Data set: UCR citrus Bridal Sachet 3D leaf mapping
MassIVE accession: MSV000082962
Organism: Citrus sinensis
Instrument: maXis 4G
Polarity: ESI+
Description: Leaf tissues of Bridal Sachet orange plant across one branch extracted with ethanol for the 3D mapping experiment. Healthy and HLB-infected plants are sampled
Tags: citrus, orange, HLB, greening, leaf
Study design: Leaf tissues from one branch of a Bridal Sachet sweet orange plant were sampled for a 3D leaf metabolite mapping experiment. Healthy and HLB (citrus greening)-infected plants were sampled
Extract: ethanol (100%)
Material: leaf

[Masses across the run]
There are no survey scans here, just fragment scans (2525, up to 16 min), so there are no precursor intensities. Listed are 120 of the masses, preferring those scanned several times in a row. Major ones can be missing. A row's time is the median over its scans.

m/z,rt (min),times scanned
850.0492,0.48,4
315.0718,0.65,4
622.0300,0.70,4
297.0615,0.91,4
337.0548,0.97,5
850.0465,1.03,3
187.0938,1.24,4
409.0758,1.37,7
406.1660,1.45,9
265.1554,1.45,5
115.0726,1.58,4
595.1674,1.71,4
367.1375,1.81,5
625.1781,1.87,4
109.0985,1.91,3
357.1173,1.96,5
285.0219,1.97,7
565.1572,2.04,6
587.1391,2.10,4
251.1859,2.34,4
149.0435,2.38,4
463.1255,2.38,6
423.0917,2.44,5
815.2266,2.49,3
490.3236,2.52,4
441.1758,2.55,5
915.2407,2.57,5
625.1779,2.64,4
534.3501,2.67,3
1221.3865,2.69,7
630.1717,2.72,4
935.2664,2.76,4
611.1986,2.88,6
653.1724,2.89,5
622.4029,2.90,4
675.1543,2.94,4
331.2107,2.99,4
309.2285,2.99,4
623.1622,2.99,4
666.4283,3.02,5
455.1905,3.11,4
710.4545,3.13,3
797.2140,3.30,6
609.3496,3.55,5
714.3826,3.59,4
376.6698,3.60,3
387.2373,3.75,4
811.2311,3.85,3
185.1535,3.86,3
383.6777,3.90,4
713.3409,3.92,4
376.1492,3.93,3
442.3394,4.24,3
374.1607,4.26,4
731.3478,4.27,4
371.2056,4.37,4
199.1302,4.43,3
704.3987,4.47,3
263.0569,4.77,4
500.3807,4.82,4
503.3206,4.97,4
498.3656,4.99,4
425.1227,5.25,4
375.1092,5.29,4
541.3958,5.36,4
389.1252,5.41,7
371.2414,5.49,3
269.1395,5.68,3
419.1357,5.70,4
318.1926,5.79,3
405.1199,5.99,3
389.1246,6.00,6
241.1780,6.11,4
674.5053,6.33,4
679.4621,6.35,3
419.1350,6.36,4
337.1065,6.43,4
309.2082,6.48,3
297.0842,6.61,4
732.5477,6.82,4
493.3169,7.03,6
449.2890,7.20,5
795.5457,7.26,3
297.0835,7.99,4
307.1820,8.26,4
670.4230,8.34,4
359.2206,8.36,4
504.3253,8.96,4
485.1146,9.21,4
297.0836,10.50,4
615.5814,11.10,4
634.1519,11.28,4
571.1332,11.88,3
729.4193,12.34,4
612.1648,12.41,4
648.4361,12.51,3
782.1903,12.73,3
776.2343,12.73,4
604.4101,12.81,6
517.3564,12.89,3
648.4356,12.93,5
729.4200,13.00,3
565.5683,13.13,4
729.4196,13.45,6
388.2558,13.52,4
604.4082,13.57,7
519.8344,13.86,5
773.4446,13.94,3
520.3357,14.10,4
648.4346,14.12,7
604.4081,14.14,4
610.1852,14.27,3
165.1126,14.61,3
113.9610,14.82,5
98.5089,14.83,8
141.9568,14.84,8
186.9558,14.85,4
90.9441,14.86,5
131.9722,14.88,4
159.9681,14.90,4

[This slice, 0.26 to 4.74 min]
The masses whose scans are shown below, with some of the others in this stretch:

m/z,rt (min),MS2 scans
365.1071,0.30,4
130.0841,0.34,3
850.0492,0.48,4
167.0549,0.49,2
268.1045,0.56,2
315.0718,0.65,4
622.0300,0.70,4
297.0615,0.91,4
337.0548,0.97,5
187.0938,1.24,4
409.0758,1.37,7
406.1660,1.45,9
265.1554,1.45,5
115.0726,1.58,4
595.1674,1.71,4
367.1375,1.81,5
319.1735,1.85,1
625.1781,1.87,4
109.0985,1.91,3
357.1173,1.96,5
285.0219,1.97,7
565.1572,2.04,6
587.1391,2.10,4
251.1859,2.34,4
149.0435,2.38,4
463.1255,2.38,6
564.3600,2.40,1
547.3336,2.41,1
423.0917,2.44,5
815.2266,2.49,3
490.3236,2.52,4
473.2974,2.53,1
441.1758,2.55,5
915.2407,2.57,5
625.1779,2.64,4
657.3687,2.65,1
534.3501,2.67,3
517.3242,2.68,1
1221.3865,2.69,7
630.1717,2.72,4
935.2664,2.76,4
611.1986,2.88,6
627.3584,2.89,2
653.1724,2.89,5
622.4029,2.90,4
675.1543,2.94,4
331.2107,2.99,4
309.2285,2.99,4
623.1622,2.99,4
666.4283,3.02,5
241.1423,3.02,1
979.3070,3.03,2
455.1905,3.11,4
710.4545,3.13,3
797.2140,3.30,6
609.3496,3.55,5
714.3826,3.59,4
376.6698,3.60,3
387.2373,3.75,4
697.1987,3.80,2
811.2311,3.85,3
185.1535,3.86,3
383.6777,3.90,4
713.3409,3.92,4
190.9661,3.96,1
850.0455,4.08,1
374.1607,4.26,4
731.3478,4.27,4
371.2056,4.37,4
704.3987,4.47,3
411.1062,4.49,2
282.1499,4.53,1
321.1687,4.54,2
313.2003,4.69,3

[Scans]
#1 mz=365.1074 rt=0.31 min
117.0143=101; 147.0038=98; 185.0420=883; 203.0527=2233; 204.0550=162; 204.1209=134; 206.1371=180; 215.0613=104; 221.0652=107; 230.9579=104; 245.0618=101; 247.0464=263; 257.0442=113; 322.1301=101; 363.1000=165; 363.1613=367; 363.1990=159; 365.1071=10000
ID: Tentative composition C12H22NaO11+. Estimated probability 0.86.
Assigned peaks: m/z 117.0143 C2H6NaO4+; m/z 185.0420 C6H10NaO5+; m/z 203.0527 C6H12NaO6+; m/z 221.0652 C8H13O7+; m/z 245.0618 C8H14NaO7+; m/z 365.1071 C12H22NaO11+ (precursor)

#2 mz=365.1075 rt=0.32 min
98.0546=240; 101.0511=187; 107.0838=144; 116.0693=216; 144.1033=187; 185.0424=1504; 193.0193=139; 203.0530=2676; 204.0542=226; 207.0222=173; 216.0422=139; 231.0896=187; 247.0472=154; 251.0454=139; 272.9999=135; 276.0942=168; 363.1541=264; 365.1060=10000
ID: Tentative composition C12H22NaO11+. Estimated probability 0.86.
Assigned peaks: m/z 185.0424 C6H10NaO5+; m/z 203.0530 C6H12NaO6+; m/z 365.1060 C12H22NaO11+ (precursor)

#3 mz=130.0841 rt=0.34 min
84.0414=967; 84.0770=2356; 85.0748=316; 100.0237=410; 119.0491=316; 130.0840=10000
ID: Mass differences fit C2H6O to 84.0414. Low-mass fragments fit 85.0748 C4H9N2+.

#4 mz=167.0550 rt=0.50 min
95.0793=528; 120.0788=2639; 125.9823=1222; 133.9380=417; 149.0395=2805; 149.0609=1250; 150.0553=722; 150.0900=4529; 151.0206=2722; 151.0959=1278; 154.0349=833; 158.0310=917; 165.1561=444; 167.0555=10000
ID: Tentative composition C5H11O6+. This scan alone may not settle the call. Much of the strong signal is not assigned to this ion.

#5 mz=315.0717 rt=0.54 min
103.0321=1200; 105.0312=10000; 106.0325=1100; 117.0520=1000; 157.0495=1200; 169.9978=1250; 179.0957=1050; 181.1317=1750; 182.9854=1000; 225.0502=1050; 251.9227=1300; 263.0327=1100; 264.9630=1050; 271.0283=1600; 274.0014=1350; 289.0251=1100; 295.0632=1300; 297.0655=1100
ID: Tentative composition C14H11N4O5+. This scan alone may not settle the call.

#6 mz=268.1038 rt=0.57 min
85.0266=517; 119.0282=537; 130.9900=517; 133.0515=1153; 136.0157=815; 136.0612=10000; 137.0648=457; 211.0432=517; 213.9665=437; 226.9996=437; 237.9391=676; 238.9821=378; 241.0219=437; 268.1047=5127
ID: Tentatively Adenosine, Nc1ncnc2c1ncn2C1OC(CO)C(O)C1O or a related isomer (C10H13N5O4, [M+H]+). This scan alone may not settle the call. Estimated probability 0.57.
Assigned peaks: m/z 136.0612 C5H6N5+; m/z 268.1047 C10H14N5O4+ (precursor)
Possible structures for C10H13N5O4 [M+H]+ (probability): Adenosine, Nc1ncnc2c1ncn2C1OC(CO)C(O)C1O: 38%; none of these: 62%

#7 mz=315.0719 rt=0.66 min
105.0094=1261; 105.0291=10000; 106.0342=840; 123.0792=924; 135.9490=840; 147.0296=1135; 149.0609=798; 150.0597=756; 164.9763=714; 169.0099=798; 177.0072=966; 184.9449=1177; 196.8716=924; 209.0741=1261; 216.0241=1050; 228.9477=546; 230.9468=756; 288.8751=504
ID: Ion formula C13H15O9+; adduct and structure open. This scan alone may not settle the call. Much of the strong signal is not assigned to this ion.

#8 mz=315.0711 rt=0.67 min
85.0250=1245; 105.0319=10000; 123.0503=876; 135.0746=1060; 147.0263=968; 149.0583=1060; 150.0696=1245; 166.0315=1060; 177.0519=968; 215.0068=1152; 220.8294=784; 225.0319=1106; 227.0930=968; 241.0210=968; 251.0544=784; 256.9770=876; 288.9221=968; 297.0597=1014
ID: [M+H]+ of C13H14O9; best candidate, uncertain: 2-benzoyloxy-3,4,5-trihydroxyhexanedioic acid, O=C(OC(C(=O)O)C(O)C(O)C(O)C(=O)O)c1ccccc1. This scan alone may not settle the call. Estimated probability 0.59.
Assigned peaks: m/z 105.0319 C7H5O+; m/z 149.0583 C9H9O2+; m/z 251.0544 C12H11O6+ loss of CH2O2 + H2O; m/z 297.0597 C13H13O8+ loss of H2O
Possible structures for C13H14O9 [M+H]+ (probability): 2-benzoyloxy-3,4,5-trihydroxyhexanedioic acid, O=C(OC(C(=O)O)C(O)C(O)C(O)C(=O)O)c1ccccc1: 59%; none of these: 41%

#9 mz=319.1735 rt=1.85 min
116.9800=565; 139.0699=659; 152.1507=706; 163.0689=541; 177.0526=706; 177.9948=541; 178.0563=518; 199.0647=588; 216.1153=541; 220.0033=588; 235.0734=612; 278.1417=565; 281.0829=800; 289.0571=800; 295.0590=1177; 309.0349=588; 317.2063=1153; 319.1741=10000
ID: Tentative composition C13H28NaO7+. This ion alone may not settle the call.

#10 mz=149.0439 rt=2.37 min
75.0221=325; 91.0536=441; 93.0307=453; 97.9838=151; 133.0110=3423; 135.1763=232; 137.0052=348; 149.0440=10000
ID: Ion formula C4H6N4NaO+; adduct and structure open. This scan alone may not settle the call. Estimated probability 0.90.

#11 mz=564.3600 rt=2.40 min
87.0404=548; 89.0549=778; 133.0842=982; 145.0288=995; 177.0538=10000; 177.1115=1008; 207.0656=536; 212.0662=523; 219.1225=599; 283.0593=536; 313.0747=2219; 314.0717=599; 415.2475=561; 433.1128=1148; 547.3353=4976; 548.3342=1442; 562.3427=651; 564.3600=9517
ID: Likely dodecaethylene glycol, OCCOCCOCCOCCOCCOCCOCCOCCOCCOCCOCCOCCO (C24H50O13, [M+NH4]+). This scan alone may not settle the call. Estimated probability 0.78.
Assigned peaks: m/z 133.0842 C6H13O3+; m/z 145.0288 C9H5O2+; m/z 177.0538 C10H9O3+; m/z 177.1115 C8H17O4+; m/z 207.0656 C11H11O4+; m/z 219.1225 C10H19O5+; m/z 547.3353 C24H51O13+ loss of NH3; m/z 564.3600 C24H54NO13+ (precursor)
Possible structures for C24H50O13 [M+NH4]+ (probability): dodecaethylene glycol, OCCOCCOCCOCCOCCOCCOCCOCCOCCOCCOCCOCCO: 78%; none of these: 22%

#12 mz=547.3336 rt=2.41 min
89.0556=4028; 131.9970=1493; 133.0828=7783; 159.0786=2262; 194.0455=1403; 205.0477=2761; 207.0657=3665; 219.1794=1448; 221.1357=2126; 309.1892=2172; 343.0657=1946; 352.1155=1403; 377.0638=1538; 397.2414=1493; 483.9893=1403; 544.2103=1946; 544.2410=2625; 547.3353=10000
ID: Comes out with scan 11, and the two masses fit one molecule, C24H50O13, as [M+NH4]+ there and [M+H]+ here. That would make the ion C24H51O13+.

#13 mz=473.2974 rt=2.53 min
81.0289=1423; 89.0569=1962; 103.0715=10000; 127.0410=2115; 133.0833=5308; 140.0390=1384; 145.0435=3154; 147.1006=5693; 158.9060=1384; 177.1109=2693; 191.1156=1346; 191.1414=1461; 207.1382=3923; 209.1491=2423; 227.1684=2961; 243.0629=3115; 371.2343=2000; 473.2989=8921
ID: Tentative composition C21H45O11+. This scan alone may not settle the call. Much of the strong signal is not assigned to this ion.

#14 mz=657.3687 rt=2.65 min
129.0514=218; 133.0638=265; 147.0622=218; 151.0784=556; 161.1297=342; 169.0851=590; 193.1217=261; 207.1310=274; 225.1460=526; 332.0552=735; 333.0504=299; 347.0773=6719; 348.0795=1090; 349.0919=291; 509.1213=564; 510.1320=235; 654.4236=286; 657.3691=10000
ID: Tentative composition C28H58NaO15+. This ion alone may not settle the call.

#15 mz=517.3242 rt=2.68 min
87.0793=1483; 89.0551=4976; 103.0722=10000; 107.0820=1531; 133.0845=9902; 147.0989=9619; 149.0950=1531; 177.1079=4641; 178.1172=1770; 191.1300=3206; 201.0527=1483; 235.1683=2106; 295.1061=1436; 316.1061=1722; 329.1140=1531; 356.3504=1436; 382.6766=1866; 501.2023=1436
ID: Ion formula C23H49O12+; adduct and structure open. This scan alone may not settle the call. Much of the strong signal is not assigned to this ion.

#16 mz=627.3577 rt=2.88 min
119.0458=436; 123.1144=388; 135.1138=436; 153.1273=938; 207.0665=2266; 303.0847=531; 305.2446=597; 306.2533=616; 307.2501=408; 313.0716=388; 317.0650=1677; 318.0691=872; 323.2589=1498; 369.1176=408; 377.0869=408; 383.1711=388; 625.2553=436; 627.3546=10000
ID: Tentative composition C27H56NaO14+. This ion alone may not settle the call.

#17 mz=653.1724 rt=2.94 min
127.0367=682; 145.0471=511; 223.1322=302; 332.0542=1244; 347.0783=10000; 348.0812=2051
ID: Level 3: related to the [M+H]+ ion of Spinacetin 3-gentiobioside, COc1cc(-c2oc3cc(O)c(OC)c(O)c3c(=O)c2OC2OC(COC3OC(CO)C(O)C(O)C3O)C(O)C(O)C2O)ccc1O, with -H2O (-18.0106 Da). That gives C29H33O17+. Probably water lost: an anhydro form, or an in-source dehydration ion of the same compound; the site is not known. The scaffold is a hypothesis.
Assigned peaks: m/z 347.0783 C10H19O13+

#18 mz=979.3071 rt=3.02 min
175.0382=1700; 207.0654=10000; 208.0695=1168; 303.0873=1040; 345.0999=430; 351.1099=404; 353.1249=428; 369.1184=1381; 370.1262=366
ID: Ion formula C45H55O24+; adduct and structure open. Estimated probability 0.99.
Assigned peaks: m/z 175.0382 C10H7O3+; m/z 207.0654 C11H11O4+; m/z 303.0873 C16H15O6+; m/z 345.0999 C11H21O12+; m/z 351.1099 C10H23O13+; m/z 353.1249 C17H21O8+; m/z 369.1184 C17H21O9+

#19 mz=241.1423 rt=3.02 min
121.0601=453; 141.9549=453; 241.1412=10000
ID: Tentative composition C13H21O4+. This ion alone may not settle the call.

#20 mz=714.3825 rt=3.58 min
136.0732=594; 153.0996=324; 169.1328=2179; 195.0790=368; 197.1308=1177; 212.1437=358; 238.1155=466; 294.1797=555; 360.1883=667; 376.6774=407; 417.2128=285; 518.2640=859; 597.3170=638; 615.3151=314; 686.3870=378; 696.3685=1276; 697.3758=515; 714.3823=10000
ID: C35H52N7O9+; most likely C35H51N7O9 as [M+H]+. No structure assigned. Estimated probability 0.90.
Assigned peaks: m/z 169.1328 C9H17N2O+; m/z 195.0790 C14H11O+; m/z 197.1308 C15H17+; m/z 294.1797 C15H24N3O3+; m/z 615.3151 C30H43N6O8+ loss of C5H9NO; m/z 686.3870 C34H52N7O8+ loss of CO; m/z 696.3685 C35H50N7O8+ loss of H2O; m/z 714.3823 C35H52N7O9+ (precursor)
Possible structures for C35H51N7O9 [M+H]+ (probability): CC(C)C1NC(=O)C2CCCN2C(=O)C(C(C)C)NC(=O)C2CCCN2C(=O)C(C(C)O)NC(=O)CNC(=O)C(Cc2ccc(O)cc2)NC1=O (in silico): 21%; none of these: 79%

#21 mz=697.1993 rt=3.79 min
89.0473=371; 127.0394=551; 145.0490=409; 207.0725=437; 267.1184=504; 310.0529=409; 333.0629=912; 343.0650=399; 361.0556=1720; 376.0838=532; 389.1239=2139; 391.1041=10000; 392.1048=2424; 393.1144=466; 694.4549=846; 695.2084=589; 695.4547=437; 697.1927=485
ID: C31H37O18+; most likely C31H36O18 as [M+H]+. No structure assigned. Estimated probability 0.91.
Assigned peaks: m/z 127.0394 C6H7O3+; m/z 145.0490 C6H9O4+; m/z 267.1184 C21H15+; m/z 333.0629 C9H17O13+; m/z 361.0556 C17H13O9+; m/z 393.1144 C19H21O9+; m/z 697.1927 C31H37O18+ (precursor)
Possible structures for C31H36O18 [M+H]+ (probability): COc1cc(-c2oc3c(OC)c(O)c(OC)c(OC)c3c(=O)c2OC2OC(COC(=O)CC(C)(O)CC(=O)O)C(O)C(O)C2O)ccc1O: 26%; none of these: 74%

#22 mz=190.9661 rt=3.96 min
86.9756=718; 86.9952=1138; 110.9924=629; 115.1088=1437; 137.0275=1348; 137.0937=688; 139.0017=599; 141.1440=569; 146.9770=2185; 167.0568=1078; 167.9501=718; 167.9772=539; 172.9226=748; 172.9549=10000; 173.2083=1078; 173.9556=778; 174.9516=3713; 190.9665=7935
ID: Reads as inorganic or metal-containing ion. Estimated probability 0.80.

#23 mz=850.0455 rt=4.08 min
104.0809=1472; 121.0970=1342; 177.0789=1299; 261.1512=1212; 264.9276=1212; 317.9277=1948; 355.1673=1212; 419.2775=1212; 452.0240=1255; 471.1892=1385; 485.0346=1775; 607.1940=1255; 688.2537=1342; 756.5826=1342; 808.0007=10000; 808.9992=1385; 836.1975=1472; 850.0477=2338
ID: Mass differences fit C3H6 to 808.0007. Low-mass fragments fit 104.0809 C3H10N3O+.

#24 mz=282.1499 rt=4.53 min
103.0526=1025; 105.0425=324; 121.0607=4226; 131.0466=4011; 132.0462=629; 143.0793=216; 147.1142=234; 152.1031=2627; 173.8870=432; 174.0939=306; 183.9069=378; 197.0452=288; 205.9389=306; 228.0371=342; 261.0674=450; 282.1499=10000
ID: Tentative composition C18H20NO2+. This scan alone may not settle the call.

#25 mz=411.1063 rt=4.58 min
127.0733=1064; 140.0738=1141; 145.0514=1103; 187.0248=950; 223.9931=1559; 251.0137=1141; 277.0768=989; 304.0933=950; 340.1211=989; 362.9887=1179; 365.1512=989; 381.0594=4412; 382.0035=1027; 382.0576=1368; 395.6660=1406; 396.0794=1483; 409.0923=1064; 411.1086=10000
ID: Tentative formulas, best first: C19H19F3N2O3P+, score 0.17.

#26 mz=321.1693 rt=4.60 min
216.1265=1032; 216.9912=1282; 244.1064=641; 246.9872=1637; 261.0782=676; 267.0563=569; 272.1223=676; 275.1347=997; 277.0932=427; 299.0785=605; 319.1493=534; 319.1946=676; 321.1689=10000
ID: Tentative composition C16H26NaO5+. This ion alone may not settle the call.

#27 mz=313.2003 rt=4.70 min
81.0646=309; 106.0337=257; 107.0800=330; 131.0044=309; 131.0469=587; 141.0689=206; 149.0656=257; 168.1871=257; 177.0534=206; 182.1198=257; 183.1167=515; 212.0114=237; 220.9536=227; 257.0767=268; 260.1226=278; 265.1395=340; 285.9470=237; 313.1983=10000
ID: Low-mass fragments fit 107.0800 C3H11N2O2+.

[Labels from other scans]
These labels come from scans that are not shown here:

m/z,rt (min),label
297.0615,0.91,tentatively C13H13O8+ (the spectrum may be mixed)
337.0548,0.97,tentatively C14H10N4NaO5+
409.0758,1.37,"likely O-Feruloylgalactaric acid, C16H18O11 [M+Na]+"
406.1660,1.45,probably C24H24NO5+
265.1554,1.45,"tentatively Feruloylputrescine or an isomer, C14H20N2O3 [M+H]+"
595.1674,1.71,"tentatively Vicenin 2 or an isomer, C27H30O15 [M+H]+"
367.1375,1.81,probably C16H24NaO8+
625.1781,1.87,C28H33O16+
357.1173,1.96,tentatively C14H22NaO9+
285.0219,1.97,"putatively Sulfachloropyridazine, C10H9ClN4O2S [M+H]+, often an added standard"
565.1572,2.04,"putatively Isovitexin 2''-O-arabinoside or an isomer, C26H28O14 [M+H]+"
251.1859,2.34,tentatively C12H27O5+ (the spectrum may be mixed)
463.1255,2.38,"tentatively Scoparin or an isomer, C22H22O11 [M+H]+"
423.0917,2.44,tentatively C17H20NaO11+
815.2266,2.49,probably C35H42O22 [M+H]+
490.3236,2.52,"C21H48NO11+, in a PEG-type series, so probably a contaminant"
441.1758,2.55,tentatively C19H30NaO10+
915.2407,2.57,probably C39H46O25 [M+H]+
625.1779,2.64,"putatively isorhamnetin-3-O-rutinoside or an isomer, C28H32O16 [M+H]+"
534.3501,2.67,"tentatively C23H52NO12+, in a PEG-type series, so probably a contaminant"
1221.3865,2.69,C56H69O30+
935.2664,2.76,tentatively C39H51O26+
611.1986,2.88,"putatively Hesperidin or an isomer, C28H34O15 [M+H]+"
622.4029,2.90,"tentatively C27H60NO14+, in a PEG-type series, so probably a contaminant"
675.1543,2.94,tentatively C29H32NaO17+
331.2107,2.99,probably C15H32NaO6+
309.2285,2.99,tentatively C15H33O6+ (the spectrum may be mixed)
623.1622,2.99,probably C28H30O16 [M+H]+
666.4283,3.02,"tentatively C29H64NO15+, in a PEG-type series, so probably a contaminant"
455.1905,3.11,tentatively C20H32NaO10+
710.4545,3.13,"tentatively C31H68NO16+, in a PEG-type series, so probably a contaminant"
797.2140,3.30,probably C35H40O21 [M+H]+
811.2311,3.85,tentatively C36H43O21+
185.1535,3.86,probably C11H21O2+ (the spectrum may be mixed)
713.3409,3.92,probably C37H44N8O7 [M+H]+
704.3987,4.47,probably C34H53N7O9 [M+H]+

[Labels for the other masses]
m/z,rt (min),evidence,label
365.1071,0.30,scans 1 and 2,tentatively C12H22NaO11+
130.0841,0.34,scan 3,not assigned
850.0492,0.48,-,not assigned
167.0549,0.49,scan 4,tentatively C5H11O6+ (the spectrum may be mixed)
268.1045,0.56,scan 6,"tentatively Adenosine or an isomer, C10H13N5O4 [M+H]+"
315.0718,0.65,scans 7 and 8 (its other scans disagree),"tentatively 2-benzoyloxy-3,4,5-trihydroxyhexanedioic acid, C13H14O9 [M+H]+"
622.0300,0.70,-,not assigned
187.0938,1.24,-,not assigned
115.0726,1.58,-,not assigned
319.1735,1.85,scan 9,tentatively C13H28NaO7+
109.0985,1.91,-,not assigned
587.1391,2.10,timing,probably [M+Na]+ of the molecule that gives 565.1572 (putatively Isovitexin 2''-O-arabinoside or an isomer)
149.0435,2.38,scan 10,probably C4H6N4NaO+
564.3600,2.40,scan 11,"likely dodecaethylene glycol, C24H50O13 [M+NH4]+, usually a lab contaminant"
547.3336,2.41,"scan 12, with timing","probably [M+H]+ of the molecule that gives 564.3600 (likely dodecaethylene glycol), usually a lab contaminant"
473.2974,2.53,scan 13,"tentatively C21H45O11+ (the spectrum may be mixed), in a PEG-type series, so probably a contaminant"
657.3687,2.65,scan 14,tentatively C28H58NaO15+
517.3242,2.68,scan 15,"probably C23H49O12+ (the spectrum may be mixed), in a PEG-type series, so probably a contaminant"
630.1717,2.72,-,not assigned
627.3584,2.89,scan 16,tentatively C27H56NaO14+
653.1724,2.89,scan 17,C29H33O17+
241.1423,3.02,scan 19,tentatively C13H21O4+
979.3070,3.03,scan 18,C45H55O24+
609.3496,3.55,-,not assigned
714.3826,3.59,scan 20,probably C35H51N7O9 [M+H]+
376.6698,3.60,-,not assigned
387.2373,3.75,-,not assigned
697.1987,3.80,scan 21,probably C31H36O18 [M+H]+
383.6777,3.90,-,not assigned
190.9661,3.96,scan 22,probably an inorganic or metal-containing ion
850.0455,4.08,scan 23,not assigned
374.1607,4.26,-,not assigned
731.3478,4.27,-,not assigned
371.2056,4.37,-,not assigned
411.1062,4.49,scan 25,not assigned
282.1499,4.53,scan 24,tentatively C18H20NO2+
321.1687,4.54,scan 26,tentatively C16H26NaO5+
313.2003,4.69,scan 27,not assigned

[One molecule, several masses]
- At 2.04 min, 2 masses probably come from one molecule, putatively Isovitexin 2''-O-arabinoside or an isomer (C26H28O14): 565.1572 [M+H]+ and 587.1391 [M+Na]+.
- At 2.40 min, 2 masses probably come from one molecule, likely dodecaethylene glycol (C24H50O13), usually a lab contaminant: 564.3600 [M+NH4]+ and 547.3336 [M+H]+.